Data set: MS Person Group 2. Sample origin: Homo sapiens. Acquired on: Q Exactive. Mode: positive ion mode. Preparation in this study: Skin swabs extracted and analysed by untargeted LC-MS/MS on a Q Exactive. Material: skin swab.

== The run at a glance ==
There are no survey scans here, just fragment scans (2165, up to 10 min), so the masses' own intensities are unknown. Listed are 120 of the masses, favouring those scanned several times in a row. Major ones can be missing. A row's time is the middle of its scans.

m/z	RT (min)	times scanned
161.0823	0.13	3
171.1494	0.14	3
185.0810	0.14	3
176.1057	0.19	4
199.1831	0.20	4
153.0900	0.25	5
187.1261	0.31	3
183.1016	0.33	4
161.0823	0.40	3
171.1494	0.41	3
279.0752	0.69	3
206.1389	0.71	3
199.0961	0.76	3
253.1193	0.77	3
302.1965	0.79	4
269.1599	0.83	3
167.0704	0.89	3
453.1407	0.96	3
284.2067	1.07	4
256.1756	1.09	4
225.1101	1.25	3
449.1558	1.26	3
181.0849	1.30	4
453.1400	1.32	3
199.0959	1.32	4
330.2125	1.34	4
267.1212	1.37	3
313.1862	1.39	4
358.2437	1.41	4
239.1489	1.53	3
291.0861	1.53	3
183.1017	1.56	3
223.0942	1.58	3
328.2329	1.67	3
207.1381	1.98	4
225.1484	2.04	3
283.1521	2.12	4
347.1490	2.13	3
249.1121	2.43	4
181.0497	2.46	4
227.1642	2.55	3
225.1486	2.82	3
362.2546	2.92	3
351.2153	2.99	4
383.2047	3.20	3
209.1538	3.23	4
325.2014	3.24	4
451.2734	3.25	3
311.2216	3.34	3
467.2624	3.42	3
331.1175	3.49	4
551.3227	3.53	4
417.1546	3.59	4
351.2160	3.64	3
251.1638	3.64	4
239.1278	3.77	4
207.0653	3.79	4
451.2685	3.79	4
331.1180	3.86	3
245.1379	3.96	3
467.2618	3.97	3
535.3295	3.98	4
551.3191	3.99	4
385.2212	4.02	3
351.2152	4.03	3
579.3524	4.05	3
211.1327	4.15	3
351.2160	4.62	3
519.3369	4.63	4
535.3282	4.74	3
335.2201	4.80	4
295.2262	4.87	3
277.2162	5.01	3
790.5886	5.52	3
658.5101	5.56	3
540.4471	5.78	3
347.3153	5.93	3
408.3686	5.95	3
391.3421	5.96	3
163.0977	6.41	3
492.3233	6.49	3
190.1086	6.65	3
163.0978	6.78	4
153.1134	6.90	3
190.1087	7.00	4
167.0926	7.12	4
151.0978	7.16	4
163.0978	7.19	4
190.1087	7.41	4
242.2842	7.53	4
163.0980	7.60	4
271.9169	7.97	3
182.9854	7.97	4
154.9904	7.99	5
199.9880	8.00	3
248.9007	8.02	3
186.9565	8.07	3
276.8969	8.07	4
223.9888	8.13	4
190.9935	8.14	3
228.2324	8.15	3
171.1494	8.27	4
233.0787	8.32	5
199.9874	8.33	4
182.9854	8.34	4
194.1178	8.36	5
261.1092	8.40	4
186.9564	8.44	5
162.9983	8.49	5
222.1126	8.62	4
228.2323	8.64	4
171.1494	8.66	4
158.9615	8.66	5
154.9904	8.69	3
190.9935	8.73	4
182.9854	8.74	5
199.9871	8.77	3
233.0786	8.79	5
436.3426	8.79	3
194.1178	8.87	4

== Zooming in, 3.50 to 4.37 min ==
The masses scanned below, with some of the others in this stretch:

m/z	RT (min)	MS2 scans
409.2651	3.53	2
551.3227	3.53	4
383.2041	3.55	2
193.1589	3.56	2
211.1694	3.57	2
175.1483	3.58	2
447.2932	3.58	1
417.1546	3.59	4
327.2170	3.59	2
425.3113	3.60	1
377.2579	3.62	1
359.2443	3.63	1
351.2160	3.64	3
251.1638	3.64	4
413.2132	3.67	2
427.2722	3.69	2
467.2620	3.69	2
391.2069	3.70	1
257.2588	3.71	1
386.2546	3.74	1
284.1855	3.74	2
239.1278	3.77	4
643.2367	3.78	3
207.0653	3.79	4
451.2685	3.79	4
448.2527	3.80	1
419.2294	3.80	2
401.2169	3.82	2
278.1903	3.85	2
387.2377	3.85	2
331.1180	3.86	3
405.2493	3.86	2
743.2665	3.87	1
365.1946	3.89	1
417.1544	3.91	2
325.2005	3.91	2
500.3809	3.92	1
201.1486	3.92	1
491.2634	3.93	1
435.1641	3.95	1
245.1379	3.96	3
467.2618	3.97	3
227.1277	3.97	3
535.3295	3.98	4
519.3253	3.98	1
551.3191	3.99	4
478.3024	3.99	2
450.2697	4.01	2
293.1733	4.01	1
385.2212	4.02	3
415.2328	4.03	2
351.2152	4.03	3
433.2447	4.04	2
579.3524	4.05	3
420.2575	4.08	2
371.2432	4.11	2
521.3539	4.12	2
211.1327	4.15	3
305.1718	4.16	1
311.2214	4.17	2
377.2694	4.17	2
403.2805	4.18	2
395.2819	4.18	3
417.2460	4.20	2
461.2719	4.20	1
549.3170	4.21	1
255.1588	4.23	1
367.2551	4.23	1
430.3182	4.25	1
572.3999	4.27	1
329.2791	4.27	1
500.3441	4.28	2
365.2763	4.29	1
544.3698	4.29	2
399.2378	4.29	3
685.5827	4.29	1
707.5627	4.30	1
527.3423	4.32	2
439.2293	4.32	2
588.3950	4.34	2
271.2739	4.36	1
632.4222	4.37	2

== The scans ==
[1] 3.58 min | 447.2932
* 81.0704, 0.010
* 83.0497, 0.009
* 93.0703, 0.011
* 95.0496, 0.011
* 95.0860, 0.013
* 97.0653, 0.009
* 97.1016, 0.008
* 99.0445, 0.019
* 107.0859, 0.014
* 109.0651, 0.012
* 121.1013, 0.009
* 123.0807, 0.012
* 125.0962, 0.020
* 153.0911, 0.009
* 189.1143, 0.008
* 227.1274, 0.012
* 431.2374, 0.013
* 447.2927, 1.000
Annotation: [M+Na]+ of C21H44O8; probably PPG (7), CC(O)COC(C)COC(C)COC(C)COC(C)COC(C)COC(C)CO or a near isomer. This ion alone may not settle the call. Confidence 0.75.
Assigned peaks: 81.0704 = C6H9+; 83.0497 = C5H7O+; 93.0703 = C7H9+; 95.0496 = C6H7O+; 95.0860 = C7H11+; 97.0653 = C6H9O+; 97.1016 = C7H13+; 99.0445 = C5H7O2+; 107.0859 = C8H11+; 109.0651 = C7H9O+; 121.1013 = C9H13+; 153.0911 = C9H13O2+; 227.1274 = C12H19O4+; 447.2927 = precursor

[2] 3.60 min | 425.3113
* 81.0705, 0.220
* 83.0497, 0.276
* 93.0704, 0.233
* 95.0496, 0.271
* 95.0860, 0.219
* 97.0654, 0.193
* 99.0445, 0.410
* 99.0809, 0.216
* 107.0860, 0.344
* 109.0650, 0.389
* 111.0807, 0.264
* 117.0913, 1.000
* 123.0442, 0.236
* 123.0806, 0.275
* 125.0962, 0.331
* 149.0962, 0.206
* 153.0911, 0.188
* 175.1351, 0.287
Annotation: Appears at about the same time as scan 1, and together they fit one molecule, C21H44O8, as [M+Na]+ there and [M+H]+ here. The ion is then C21H45O8+.
Assigned peaks: 81.0705 = C6H9+; 83.0497 = C5H7O+; 93.0704 = C7H9+; 95.0496 = C6H7O+; 95.0860 = C7H11+; 97.0654 = C6H9O+; 99.0445 = C5H7O2+; 99.0809 = C6H11O+; 107.0860 = C8H11+; 109.0650 = C7H9O+; 111.0807 = C7H11O+; 117.0913 = C6H13O2+; 123.0442 = C7H7O2+; 149.0962 = C10H13O+; 153.0911 = C9H13O2+

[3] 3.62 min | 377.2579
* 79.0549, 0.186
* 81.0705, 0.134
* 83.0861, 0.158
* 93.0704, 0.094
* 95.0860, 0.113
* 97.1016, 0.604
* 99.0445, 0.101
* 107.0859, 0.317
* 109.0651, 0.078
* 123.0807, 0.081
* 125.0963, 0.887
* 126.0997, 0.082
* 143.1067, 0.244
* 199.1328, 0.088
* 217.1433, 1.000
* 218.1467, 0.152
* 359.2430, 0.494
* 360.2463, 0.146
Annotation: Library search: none. No formula scored well. By mass alone: 143.1067 C8H15O2+, 109.0651 C7H9O+, 107.0859 C8H11+, 99.0445 C5H7O2+, 97.1016 C7H13+, 95.0860 C7H11+, 93.0704 C7H9+, 83.0861 C6H11+, 81.0705 C6H9+, 79.0549 C6H7+.

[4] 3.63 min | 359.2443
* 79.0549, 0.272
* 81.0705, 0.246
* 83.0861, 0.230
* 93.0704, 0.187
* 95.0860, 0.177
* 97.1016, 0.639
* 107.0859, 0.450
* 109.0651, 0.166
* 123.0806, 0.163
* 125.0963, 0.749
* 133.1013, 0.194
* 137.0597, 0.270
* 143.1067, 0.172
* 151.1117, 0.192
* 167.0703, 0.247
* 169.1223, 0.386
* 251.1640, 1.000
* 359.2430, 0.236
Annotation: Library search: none. Candidate ion formulas, none certain: C20H31N4O2+, score 0.35; C19H35O6+, score 0.14. By mass alone: 151.1117 C10H15O+, 143.1067 C8H15O2+, 133.1013 C10H13+, 109.0651 C7H9O+, 107.0859 C8H11+, 97.1016 C7H13+, 95.0860 C7H11+, 93.0704 C7H9+, 83.0861 C6H11+, 81.0705 C6H9+, 79.0549 C6H7+.

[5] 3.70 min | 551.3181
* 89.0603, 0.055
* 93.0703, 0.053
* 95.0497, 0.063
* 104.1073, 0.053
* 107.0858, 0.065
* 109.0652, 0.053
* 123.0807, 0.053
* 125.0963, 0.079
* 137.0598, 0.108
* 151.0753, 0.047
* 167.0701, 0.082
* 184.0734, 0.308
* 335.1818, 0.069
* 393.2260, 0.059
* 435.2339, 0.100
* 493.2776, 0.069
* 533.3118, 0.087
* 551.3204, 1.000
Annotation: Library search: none. No formula scored well. By mass alone: 109.0652 C7H9O+, 107.0858 C8H11+, 104.1073 C5H14NO+, 95.0497 C6H7O+, 93.0703 C7H9+, 89.0603 C4H9O2+.

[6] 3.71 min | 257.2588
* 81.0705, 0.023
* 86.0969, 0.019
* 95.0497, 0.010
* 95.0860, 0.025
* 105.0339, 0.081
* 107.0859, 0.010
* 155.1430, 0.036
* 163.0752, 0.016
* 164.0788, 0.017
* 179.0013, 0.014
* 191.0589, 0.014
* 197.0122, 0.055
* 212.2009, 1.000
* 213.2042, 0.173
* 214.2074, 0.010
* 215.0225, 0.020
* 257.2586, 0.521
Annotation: Likely N-[3-(dimethylamino)propyl]decanamide, CCCCCCCCCC(=O)NCCCN(C)C (C15H32N2O, [M+H]+). Confidence 0.78.
Ranked candidates for C15H32N2O [M+H]+: N-[3-(dimethylamino)propyl]decanamide, CCCCCCCCCC(=O)NCCCN(C)C, p=78%; other, p=22%
Assigned peaks: 212.2009 = C13H26NO+ loss of C2H7N; 257.2586 = precursor

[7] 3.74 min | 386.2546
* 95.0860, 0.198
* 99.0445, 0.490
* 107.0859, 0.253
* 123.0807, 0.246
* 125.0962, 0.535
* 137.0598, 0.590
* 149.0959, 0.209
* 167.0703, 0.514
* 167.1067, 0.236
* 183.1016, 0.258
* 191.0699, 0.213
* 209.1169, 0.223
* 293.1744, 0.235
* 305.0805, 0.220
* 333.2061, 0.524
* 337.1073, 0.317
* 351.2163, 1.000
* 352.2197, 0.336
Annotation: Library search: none. Candidate ion formulas, none certain: C20H36NO6+, score 0.62. If C20H36NO6+: assigned ions: 351.2163 C20H31O5+, 333.2061 C20H29O4+, 293.1744 C17H25O4+, 209.1169 C12H17O3+, 191.0699 C11H11O3+, 183.1016 C10H15O3+, 167.1067 C10H15O2+, 167.0703 C9H11O3+, 149.0959 C10H13O+, 137.0598 C8H9O2+, 107.0859 C8H11+, 99.0445 C5H7O2+, 95.0860 C7H11+.

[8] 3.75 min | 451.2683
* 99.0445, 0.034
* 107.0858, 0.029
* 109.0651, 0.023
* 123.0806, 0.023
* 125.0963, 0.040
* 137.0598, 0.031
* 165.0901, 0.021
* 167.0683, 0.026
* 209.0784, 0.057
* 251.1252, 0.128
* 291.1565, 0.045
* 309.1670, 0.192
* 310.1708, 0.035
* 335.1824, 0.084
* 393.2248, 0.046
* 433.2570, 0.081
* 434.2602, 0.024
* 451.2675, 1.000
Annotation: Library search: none. Candidate ion formulas, none certain: C23H40NaO7+, score 0.32. Losses from the precursor: H2O to 433.2570. By mass alone: 109.0651 C7H9O+, 107.0858 C8H11+, 99.0445 C5H7O2+.

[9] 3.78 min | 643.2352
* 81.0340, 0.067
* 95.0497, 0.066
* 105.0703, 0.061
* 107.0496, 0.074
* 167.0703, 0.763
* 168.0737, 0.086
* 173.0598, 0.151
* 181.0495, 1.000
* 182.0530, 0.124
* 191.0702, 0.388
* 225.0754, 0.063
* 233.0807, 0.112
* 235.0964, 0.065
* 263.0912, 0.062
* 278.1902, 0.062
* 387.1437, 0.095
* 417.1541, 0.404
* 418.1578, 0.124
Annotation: Ion C33H39O13+, likely [M+H]+ of C33H38O13; structure open. Confidence 0.90. Likely class: Furanoid lignans.
Assigned peaks: 81.0340 = C5H5O+; 95.0497 = C6H7O+; 105.0703 = C8H9+; 107.0496 = C7H7O+; 167.0703 = C9H11O3+; 173.0598 = C11H9O2+; 181.0495 = C9H9O4+; 191.0702 = C11H11O3+; 225.0754 = C11H13O5+; 233.0807 = C13H13O4+; 235.0964 = C13H15O4+; 263.0912 = C14H15O5+; 387.1437 = C21H23O7+; 417.1541 = C22H25O8+

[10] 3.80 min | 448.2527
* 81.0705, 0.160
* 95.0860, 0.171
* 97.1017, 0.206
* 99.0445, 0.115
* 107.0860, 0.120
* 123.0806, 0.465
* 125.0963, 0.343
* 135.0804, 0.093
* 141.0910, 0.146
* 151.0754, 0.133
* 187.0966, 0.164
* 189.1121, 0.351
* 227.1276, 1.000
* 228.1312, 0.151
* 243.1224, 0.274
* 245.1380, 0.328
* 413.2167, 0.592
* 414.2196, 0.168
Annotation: Ion formula probably C21H38NO9+.
Assigned peaks: 81.0705 = C6H9+; 95.0860 = C7H11+; 97.1017 = C7H13+; 99.0445 = C5H7O2+; 107.0860 = C8H11+; 135.0804 = C9H11O+; 141.0910 = C8H13O2+; 151.0754 = C9H11O2+; 187.0966 = C9H15O4+; 189.1121 = C9H17O4+; 227.1276 = C12H19O4+; 243.1224 = C12H19O5+; 245.1380 = C12H21O5+; 413.2167 = C21H33O8+ loss of H2O + NH3

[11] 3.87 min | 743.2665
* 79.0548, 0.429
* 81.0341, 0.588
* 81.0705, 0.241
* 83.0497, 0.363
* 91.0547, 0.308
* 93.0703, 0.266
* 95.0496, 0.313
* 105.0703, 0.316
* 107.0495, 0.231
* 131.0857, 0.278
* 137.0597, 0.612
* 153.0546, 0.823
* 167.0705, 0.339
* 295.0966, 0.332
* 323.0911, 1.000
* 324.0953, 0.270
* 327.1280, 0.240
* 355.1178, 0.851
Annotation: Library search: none. Candidate ion formulas, none certain: C36H43N2O15+, score 0.17. By mass alone: 153.0546 C8H9O3+, 131.0857 C10H11+, 107.0495 C7H7O+, 105.0703 C8H9+, 95.0496 C6H7O+, 93.0703 C7H9+, 91.0547 C7H7+, 83.0497 C5H7O+, 81.0705 C6H9+, 81.0341 C5H5O+, 79.0548 C6H7+.

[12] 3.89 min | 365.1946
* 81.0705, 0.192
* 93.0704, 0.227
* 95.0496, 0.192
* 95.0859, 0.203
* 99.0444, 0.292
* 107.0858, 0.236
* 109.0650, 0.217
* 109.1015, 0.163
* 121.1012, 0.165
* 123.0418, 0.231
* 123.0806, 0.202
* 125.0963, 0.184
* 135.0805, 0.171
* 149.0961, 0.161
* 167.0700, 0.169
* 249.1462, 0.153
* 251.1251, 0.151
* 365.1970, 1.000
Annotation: Ion formula probably C20H29O6+. Confidence 0.74.
Assigned peaks: 81.0705 = C6H9+; 93.0704 = C7H9+; 95.0496 = C6H7O+; 95.0859 = C7H11+; 99.0444 = C5H7O2+; 107.0858 = C8H11+; 109.0650 = C7H9O+; 109.1015 = C8H13+; 121.1012 = C9H13+; 135.0805 = C9H11O+; 149.0961 = C10H13O+; 167.0700 = C9H11O3+; 365.1970 = precursor

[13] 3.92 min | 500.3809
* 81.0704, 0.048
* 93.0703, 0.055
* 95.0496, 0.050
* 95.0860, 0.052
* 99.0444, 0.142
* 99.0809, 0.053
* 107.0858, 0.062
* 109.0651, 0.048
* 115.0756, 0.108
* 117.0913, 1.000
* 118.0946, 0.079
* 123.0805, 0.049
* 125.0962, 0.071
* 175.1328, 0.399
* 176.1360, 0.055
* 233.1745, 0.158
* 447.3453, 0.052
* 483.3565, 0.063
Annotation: Tentatively PPG (8), CC(O)COC(C)COC(C)COC(C)COC(C)COC(C)COC(C)COC(C)CO or a related isomer (C24H50O9, [M+NH4]+). Confidence 0.57.
Ranked candidates for C24H50O9 [M+NH4]+: PPG (8), CC(O)COC(C)COC(C)COC(C)COC(C)COC(C)COC(C)COC(C)CO, p=22%; CC(O)COC(C)COC(C)COC(C)COCC(C)OCC(C)OCC(C)OCC(C)O, p=4%; OCCCOCCCOCCCOCCCOCCCOCCCOCCCOCCCO, p=3%; other, p=71%
Assigned peaks: 81.0704 = C6H9+; 93.0703 = C7H9+; 95.0496 = C6H7O+; 95.0860 = C7H11+; 99.0444 = C5H7O2+; 99.0809 = C6H11O+; 107.0858 = C8H11+; 109.0651 = C7H9O+; 115.0756 = C6H11O2+; 117.0913 = C6H13O2+; 175.1328 = C9H19O3+; 233.1745 = C12H25O4+

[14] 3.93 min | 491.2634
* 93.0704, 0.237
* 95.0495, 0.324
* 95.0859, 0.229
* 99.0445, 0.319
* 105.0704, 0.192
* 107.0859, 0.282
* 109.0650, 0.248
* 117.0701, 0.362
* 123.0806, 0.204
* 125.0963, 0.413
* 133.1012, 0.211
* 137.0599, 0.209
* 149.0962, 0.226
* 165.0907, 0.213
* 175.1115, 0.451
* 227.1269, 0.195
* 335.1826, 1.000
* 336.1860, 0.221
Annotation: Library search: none. No formula scored well. By mass alone: 149.0962 C10H13O+, 133.1012 C10H13+, 117.0701 C9H9+, 109.0650 C7H9O+, 107.0859 C8H11+, 105.0704 C8H9+, 99.0445 C5H7O2+, 95.0859 C7H11+, 95.0495 C6H7O+, 93.0704 C7H9+.

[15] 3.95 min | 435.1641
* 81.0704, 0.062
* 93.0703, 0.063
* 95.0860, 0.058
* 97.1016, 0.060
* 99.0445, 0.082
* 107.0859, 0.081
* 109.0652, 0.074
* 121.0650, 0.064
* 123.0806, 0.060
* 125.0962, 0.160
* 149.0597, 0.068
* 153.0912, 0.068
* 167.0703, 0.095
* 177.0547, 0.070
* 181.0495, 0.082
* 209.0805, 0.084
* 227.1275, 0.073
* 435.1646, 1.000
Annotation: Ion formula probably C22H27O9+. This ion alone may not settle the call. Confidence 0.69.
Assigned peaks: 81.0704 = C6H9+; 93.0703 = C7H9+; 95.0860 = C7H11+; 97.1016 = C7H13+; 99.0445 = C5H7O2+; 107.0859 = C8H11+; 109.0652 = C7H9O+; 121.0650 = C8H9O+; 149.0597 = C9H9O2+; 153.0912 = C9H13O2+; 167.0703 = C9H11O3+; 177.0547 = C10H9O3+; 181.0495 = C9H9O4+; 209.0805 = C11H13O4+; 227.1275 = C12H19O4+; 435.1646 = precursor

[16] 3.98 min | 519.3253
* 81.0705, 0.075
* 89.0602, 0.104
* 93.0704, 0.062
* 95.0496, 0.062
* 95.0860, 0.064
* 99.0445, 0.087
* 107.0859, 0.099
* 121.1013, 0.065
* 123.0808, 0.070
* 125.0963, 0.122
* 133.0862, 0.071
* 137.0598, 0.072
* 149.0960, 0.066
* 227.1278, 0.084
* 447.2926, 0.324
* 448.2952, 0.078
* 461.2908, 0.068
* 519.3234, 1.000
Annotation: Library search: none. No formula scored well. By mass alone: 133.0862 C6H13O3+, 121.1013 C9H13+, 107.0859 C8H11+, 99.0445 C5H7O2+, 95.0860 C7H11+, 95.0496 C6H7O+, 93.0704 C7H9+, 89.0602 C4H9O2+, 81.0705 C6H9+.

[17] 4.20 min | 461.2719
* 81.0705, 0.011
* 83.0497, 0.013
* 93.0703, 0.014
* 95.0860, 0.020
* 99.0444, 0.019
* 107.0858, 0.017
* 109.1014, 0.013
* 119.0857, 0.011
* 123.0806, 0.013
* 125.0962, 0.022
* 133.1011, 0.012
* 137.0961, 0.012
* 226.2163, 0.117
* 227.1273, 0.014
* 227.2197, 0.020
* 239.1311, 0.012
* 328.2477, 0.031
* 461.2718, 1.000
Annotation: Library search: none. No formula scored well. By mass alone: 137.0961 C9H13O+, 133.1011 C10H13+, 119.0857 C9H11+, 109.1014 C8H13+, 107.0858 C8H11+, 99.0444 C5H7O2+, 95.0860 C7H11+, 93.0703 C7H9+, 83.0497 C5H7O+, 81.0705 C6H9+.

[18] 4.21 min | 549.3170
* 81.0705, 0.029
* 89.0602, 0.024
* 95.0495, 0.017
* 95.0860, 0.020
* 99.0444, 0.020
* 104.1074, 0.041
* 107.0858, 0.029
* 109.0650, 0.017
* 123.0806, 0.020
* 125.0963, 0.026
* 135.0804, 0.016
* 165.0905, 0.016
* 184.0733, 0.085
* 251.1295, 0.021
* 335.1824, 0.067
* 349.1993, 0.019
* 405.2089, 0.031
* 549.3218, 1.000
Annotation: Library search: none. No formula scored well. By mass alone: 135.0804 C9H11O+, 109.0650 C7H9O+, 107.0858 C8H11+, 104.1074 C5H14NO+, 99.0444 C5H7O2+, 95.0860 C7H11+, 95.0495 C6H7O+, 89.0602 C4H9O2+, 81.0705 C6H9+.

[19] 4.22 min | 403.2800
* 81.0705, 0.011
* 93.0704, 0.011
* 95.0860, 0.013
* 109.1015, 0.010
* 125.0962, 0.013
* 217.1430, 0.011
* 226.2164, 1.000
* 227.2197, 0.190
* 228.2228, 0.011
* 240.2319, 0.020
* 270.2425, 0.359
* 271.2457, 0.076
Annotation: Ion formula probably C20H39N2O6+. Confidence 0.67.
Ranked candidates for C20H38N2O6 [M+H]+: CCCCCCCCCCCC(=O)N(CCO)CCN(CC(=O)O)CC(=O)O, p=28%; CCCCCCCCCCCC(=O)NCCN(CCOCC(=O)O)CC(=O)O, p=10%; other, p=62%
Assigned peaks: 226.2164 = C14H28NO+; 270.2425 = C16H32NO2+

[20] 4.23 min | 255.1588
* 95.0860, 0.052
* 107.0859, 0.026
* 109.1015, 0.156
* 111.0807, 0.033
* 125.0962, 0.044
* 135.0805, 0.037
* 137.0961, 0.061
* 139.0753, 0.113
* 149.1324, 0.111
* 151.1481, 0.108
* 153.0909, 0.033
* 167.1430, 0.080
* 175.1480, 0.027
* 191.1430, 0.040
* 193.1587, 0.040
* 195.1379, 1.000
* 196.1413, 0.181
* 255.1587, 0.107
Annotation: The ion is C14H23O4+. Confidence 0.99.
Assigned peaks: 95.0860 = C7H11+; 109.1015 = C8H13+; 137.0961 = C9H13O+; 139.0753 = C8H11O2+; 149.1324 = C11H17+; 151.1481 = C11H19+; 167.1430 = C11H19O+ loss of C3H4O3; 191.1430 = C13H19O+ loss of CH2O2 + H2O; 195.1379 = C12H19O2+ loss of C2H4O2; 255.1587 = precursor

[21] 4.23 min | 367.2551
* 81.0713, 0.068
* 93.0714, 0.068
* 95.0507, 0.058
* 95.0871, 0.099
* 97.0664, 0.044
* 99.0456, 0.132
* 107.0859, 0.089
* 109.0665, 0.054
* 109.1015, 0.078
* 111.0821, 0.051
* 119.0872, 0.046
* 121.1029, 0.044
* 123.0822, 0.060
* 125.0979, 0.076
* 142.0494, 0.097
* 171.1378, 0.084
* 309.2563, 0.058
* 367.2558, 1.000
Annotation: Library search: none. No formula scored well. By mass alone: 142.0494 C6H8NO3+, 109.1015 C8H13+, 107.0859 C8H11+.

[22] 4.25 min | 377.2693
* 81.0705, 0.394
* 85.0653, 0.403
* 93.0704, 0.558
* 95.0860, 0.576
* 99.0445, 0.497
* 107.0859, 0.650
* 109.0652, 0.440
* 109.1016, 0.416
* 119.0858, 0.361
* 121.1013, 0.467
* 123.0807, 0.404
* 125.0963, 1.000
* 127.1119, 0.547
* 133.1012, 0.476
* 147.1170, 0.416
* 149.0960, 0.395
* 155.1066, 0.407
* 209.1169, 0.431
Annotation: Ion formula probably C23H37O4+. Confidence 0.81.
Assigned peaks: 81.0705 = C6H9+; 85.0653 = C5H9O+; 93.0704 = C7H9+; 95.0860 = C7H11+; 99.0445 = C5H7O2+; 107.0859 = C8H11+; 109.0652 = C7H9O+; 109.1016 = C8H13+; 119.0858 = C9H11+; 121.1013 = C9H13+; 127.1119 = C8H15O+; 133.1012 = C10H13+; 147.1170 = C11H15+; 149.0960 = C10H13O+; 155.1066 = C9H15O2+; 209.1169 = C12H17O3+

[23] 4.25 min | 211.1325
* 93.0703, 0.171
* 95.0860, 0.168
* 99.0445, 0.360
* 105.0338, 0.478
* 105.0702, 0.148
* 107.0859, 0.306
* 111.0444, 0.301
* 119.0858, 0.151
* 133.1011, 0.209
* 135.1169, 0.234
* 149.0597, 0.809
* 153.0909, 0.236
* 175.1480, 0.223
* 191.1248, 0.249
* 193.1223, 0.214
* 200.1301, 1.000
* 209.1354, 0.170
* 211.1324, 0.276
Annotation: Ion C12H19O3+, likely [M+H]+ of C12H18O3; structure open. Confidence 1.00.
Ranked candidates for C12H18O3 [M+H]+: Jasmonic acid, CCC=CCC1C(=O)CCC1CC(=O)O, p=14%; other, p=86%
Assigned peaks: 93.0703 = C7H9+; 95.0860 = C7H11+; 99.0445 = C5H7O2+; 105.0338 = C7H5O+; 105.0702 = C8H9+; 107.0859 = C8H11+; 111.0444 = C6H7O2+; 119.0858 = C9H11+ loss of C3H8O3; 133.1011 = C10H13+ loss of C2H6O3; 135.1169 = C10H15+ loss of C2H4O3; 149.0597 = C9H9O2+; 153.0909 = C9H13O2+ loss of C3H6O; 193.1223 = C12H17O2+ loss of H2O; 211.1324 = precursor

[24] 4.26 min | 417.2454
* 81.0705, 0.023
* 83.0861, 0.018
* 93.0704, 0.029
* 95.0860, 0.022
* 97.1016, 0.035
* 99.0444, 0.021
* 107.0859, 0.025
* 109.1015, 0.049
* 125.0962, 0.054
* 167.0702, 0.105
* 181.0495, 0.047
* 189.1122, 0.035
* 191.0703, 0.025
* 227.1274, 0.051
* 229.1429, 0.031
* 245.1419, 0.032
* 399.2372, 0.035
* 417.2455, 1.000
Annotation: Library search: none. No formula scored well. By mass alone: 109.1015 C8H13+, 107.0859 C8H11+, 99.0444 C5H7O2+, 97.1016 C7H13+, 95.0860 C7H11+, 93.0704 C7H9+, 83.0861 C6H11+, 81.0705 C6H9+.

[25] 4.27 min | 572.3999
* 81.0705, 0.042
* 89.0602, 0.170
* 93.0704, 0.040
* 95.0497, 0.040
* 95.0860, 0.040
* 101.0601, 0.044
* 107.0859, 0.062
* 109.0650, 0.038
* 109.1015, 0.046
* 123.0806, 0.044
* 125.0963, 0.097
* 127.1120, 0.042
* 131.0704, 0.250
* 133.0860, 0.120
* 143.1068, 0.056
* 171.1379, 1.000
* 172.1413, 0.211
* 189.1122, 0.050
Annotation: Ion formula probably C40H50N3+. This ion alone may not settle the call. Much of the strong signal is not assigned to this ion.

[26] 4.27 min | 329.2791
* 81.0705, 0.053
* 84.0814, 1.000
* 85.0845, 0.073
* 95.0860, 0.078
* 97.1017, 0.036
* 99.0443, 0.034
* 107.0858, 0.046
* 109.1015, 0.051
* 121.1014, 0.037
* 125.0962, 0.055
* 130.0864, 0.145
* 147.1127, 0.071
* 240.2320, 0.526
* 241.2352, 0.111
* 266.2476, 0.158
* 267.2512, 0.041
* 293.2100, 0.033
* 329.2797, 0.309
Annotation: Ion C18H37N2O3+, likely [M+H]+ of C18H36N2O3; structure open. Confidence 0.89. Likely class: Carboxylic acids and derivatives.
Ranked candidates for C18H36N2O3 [M+H]+: Lauroyl Lysine, CCCCCCCCCCCC(=O)NCCCCC(N)C(=O)O, p=26%; Lys-C12:0, CCCCCCCCCCCC(=O)NC(CCCCN)C(=O)O, p=8%; other, p=66%
Assigned peaks: 81.0705 = C6H9+; 84.0814 = C5H10N+; 95.0860 = C7H11+; 107.0858 = C8H11+; 109.1015 = C8H13+; 130.0864 = C6H12NO2+; 147.1127 = C6H15N2O2+; 240.2320 = C15H30NO+ loss of C3H7NO2; 266.2476 = C17H32NO+ loss of CH5NO2; 329.2797 = precursor

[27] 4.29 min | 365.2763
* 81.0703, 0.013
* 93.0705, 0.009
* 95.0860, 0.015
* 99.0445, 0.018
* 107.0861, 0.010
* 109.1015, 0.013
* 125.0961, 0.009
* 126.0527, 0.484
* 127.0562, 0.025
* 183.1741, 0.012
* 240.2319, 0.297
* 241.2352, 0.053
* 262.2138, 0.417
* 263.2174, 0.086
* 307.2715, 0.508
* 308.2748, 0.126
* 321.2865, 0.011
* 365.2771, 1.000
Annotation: Lauramidopropyl betaine, CCCCCCCCCCCC(=O)NCCC[N+](C)(C)CC(=O)[O-] or a close isomer (C19H38N2O3, [M+Na]+). Confidence 0.91. Likely class: Carboxylic acids and derivatives.
Assigned peaks: 126.0527 = C4H9NNaO2+; 240.2319 = C15H30NO+; 262.2138 = C15H29NNaO+; 307.2715 = C17H36N2NaO+ loss of C2H2O2; 365.2771 = precursor

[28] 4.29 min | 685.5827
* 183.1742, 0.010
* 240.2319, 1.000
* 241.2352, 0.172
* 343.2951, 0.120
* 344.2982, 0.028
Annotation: The ion is C38H77N4O6+. Confidence 0.97.
Assigned peaks: 240.2319 = C15H30NO+; 343.2951 = C19H39N2O3+

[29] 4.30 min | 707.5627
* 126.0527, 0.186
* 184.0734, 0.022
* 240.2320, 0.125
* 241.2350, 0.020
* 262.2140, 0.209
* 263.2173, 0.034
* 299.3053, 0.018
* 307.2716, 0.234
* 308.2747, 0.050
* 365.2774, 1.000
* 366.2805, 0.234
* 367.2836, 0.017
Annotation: Elutes with scan 27, and together they fit one molecule, C19H38N2O3, as [M+Na]+ there and [2M+Na]+ here. That would make the ion C38H76N4NaO6+.
Assigned peaks: 126.0527 = C4H9NNaO2+; 240.2320 = C15H30NO+

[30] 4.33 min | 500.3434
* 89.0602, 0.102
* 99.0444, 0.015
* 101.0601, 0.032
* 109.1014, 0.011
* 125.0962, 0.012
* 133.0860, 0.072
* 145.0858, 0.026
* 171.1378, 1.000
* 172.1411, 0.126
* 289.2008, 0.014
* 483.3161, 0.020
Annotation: Ion C23H50NO10+, likely [M+NH4]+ of C23H46O10; structure open. Confidence 0.99.
Ranked candidates for C23H46O10 [M+NH4]+: CCCCCCCC(=O)OCCOCCOCC(O)COCCOCCOCCOCCO (in silico), p=9%; CCCCCCCC(=O)OCCOCC(O)COCCOCCOCCOCCOCCO (in silico), p=7%; other, p=84%
Assigned peaks: 89.0602 = C4H9O2+; 133.0860 = C6H13O3+; 171.1378 = C10H19O2+

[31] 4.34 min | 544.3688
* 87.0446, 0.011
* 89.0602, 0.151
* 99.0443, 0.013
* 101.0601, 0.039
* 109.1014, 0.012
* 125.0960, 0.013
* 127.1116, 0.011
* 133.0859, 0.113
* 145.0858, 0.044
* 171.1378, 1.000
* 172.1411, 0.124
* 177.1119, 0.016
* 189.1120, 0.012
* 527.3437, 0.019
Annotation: Ion formula probably C25H54NO11+. Confidence 0.60.
Ranked candidates for C25H50O11 [M+NH4]+: CCCCCCCC(=O)OCCOCCOCCOCC(O)COCCOCCOCCOCCO (in silico), p=7%; CCCCCCCC(=O)OCCOCC(O)COCCOCCOCCOCCOCCOCCO (in silico), p=3%; other, p=90%
Assigned peaks: 89.0602 = C4H9O2+; 133.0859 = C6H13O3+; 145.0858 = C7H13O3+; 171.1378 = C10H19O2+

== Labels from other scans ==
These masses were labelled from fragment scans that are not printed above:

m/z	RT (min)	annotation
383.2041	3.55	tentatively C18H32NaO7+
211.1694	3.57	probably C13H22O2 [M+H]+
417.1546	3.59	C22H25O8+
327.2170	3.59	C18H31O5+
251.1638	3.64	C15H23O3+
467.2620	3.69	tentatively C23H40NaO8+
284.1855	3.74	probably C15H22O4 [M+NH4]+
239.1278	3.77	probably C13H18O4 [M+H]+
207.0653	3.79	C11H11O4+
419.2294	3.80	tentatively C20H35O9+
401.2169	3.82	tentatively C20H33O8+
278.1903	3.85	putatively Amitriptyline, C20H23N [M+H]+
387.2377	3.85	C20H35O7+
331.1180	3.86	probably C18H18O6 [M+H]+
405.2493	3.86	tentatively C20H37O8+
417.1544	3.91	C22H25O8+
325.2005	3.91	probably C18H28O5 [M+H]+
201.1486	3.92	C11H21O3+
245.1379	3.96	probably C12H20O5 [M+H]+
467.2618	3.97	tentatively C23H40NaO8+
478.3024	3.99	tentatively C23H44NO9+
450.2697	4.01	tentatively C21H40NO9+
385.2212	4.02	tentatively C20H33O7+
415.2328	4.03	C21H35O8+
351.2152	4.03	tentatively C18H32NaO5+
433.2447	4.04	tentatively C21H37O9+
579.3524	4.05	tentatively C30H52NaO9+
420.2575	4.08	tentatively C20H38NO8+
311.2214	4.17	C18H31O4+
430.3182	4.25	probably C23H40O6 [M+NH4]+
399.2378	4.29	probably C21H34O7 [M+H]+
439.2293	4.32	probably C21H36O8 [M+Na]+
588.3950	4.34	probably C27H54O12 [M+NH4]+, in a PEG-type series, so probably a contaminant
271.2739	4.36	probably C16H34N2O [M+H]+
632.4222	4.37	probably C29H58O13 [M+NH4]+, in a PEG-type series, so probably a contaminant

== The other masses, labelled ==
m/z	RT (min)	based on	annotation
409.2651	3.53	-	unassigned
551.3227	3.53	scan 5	unassigned
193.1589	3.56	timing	probably [M+H-H2O]+ of the molecule that gives 211.1694 (C13H22O2)
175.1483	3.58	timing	probably [M+H-2H2O]+ of the molecule that gives 211.1694 (C13H22O2)
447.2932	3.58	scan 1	likely PPG (7) or an isomer, C21H44O8 [M+Na]+, usually a lab contaminant
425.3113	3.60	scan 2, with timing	probably [M+H]+ of the molecule that gives 447.2932 (likely PPG (7) or an isomer), usually a lab contaminant
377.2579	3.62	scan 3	unassigned
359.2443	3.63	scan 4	unassigned
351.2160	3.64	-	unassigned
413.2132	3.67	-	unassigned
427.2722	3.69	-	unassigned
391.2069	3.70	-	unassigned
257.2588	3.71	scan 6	likely N-[3-(dimethylamino)propyl]decanamide, C15H32N2O [M+H]+, usually a lab contaminant
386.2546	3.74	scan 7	unassigned
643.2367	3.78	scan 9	probably C33H38O13 [M+H]+
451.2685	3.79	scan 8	unassigned
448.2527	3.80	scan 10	tentatively C21H38NO9+
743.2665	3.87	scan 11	unassigned
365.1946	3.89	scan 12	tentatively C20H29O6+
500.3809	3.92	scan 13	tentatively PPG (8) or an isomer, C24H50O9 [M+NH4]+, usually a lab contaminant
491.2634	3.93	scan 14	unassigned
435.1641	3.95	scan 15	tentatively C22H27O9+
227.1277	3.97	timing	probably [M+H-H2O]+ of the molecule that gives 245.1379 (C12H20O5)
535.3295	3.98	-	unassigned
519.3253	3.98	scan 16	unassigned
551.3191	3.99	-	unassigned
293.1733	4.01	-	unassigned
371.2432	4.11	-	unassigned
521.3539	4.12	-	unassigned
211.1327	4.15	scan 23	probably C12H18O3 [M+H]+
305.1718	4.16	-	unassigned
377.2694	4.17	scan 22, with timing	probably [M+H-2H2O]+ of the molecule that gives 430.3182 (C23H40O6)
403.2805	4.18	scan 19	tentatively C20H39N2O6+
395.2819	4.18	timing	probably [M+H-H2O]+ of the molecule that gives 430.3182 (C23H40O6)
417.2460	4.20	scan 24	unassigned
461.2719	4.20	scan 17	unassigned
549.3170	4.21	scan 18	unassigned
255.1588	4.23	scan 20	C14H23O4+
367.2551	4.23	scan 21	unassigned
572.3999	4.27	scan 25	tentatively C40H50N3+ (the spectrum may be mixed)
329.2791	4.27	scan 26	probably C18H36N2O3 [M+H]+
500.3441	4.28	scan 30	probably C23H46O10 [M+NH4]+, in a PEG-type series, so probably a contaminant
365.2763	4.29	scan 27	Lauramidopropyl betaine or an isomer, C19H38N2O3 [M+Na]+, usually a lab contaminant
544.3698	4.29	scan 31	tentatively C25H54NO11+, in a PEG-type series, so probably a contaminant
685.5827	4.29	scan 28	C38H77N4O6+
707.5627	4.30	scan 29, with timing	probably [2M+Na]+ of the molecule that gives 365.2763 (Lauramidopropyl betaine or an isomer), usually a lab contaminant
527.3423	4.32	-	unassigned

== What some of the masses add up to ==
- At 3.57 min, 3 masses probably come from one molecule, C13H22O2: 211.1694 [M+H]+, 193.1589 [M+H-H2O]+ and 175.1483 [M+H-2H2O]+.
- At 3.58 min, 2 masses probably come from one molecule, likely PPG (7) or an isomer (C21H44O8), usually a lab contaminant: 447.2932 [M+Na]+ and 425.3113 [M+H]+.
- At 3.96 min, 2 masses probably come from one molecule, C12H20O5: 245.1379 [M+H]+ and 227.1277 [M+H-H2O]+.
- At 4.25 min, 3 masses probably come from one molecule, C23H40O6: 430.3182 [M+NH4]+, 395.2819 [M+H-H2O]+ and 377.2694 [M+H-2H2O]+.
- At 4.29 min, 2 masses probably come from one molecule, Lauramidopropyl betaine or an isomer (C19H38N2O3), usually a lab contaminant: 365.2763 [M+Na]+ and 707.5627 [2M+Na]+.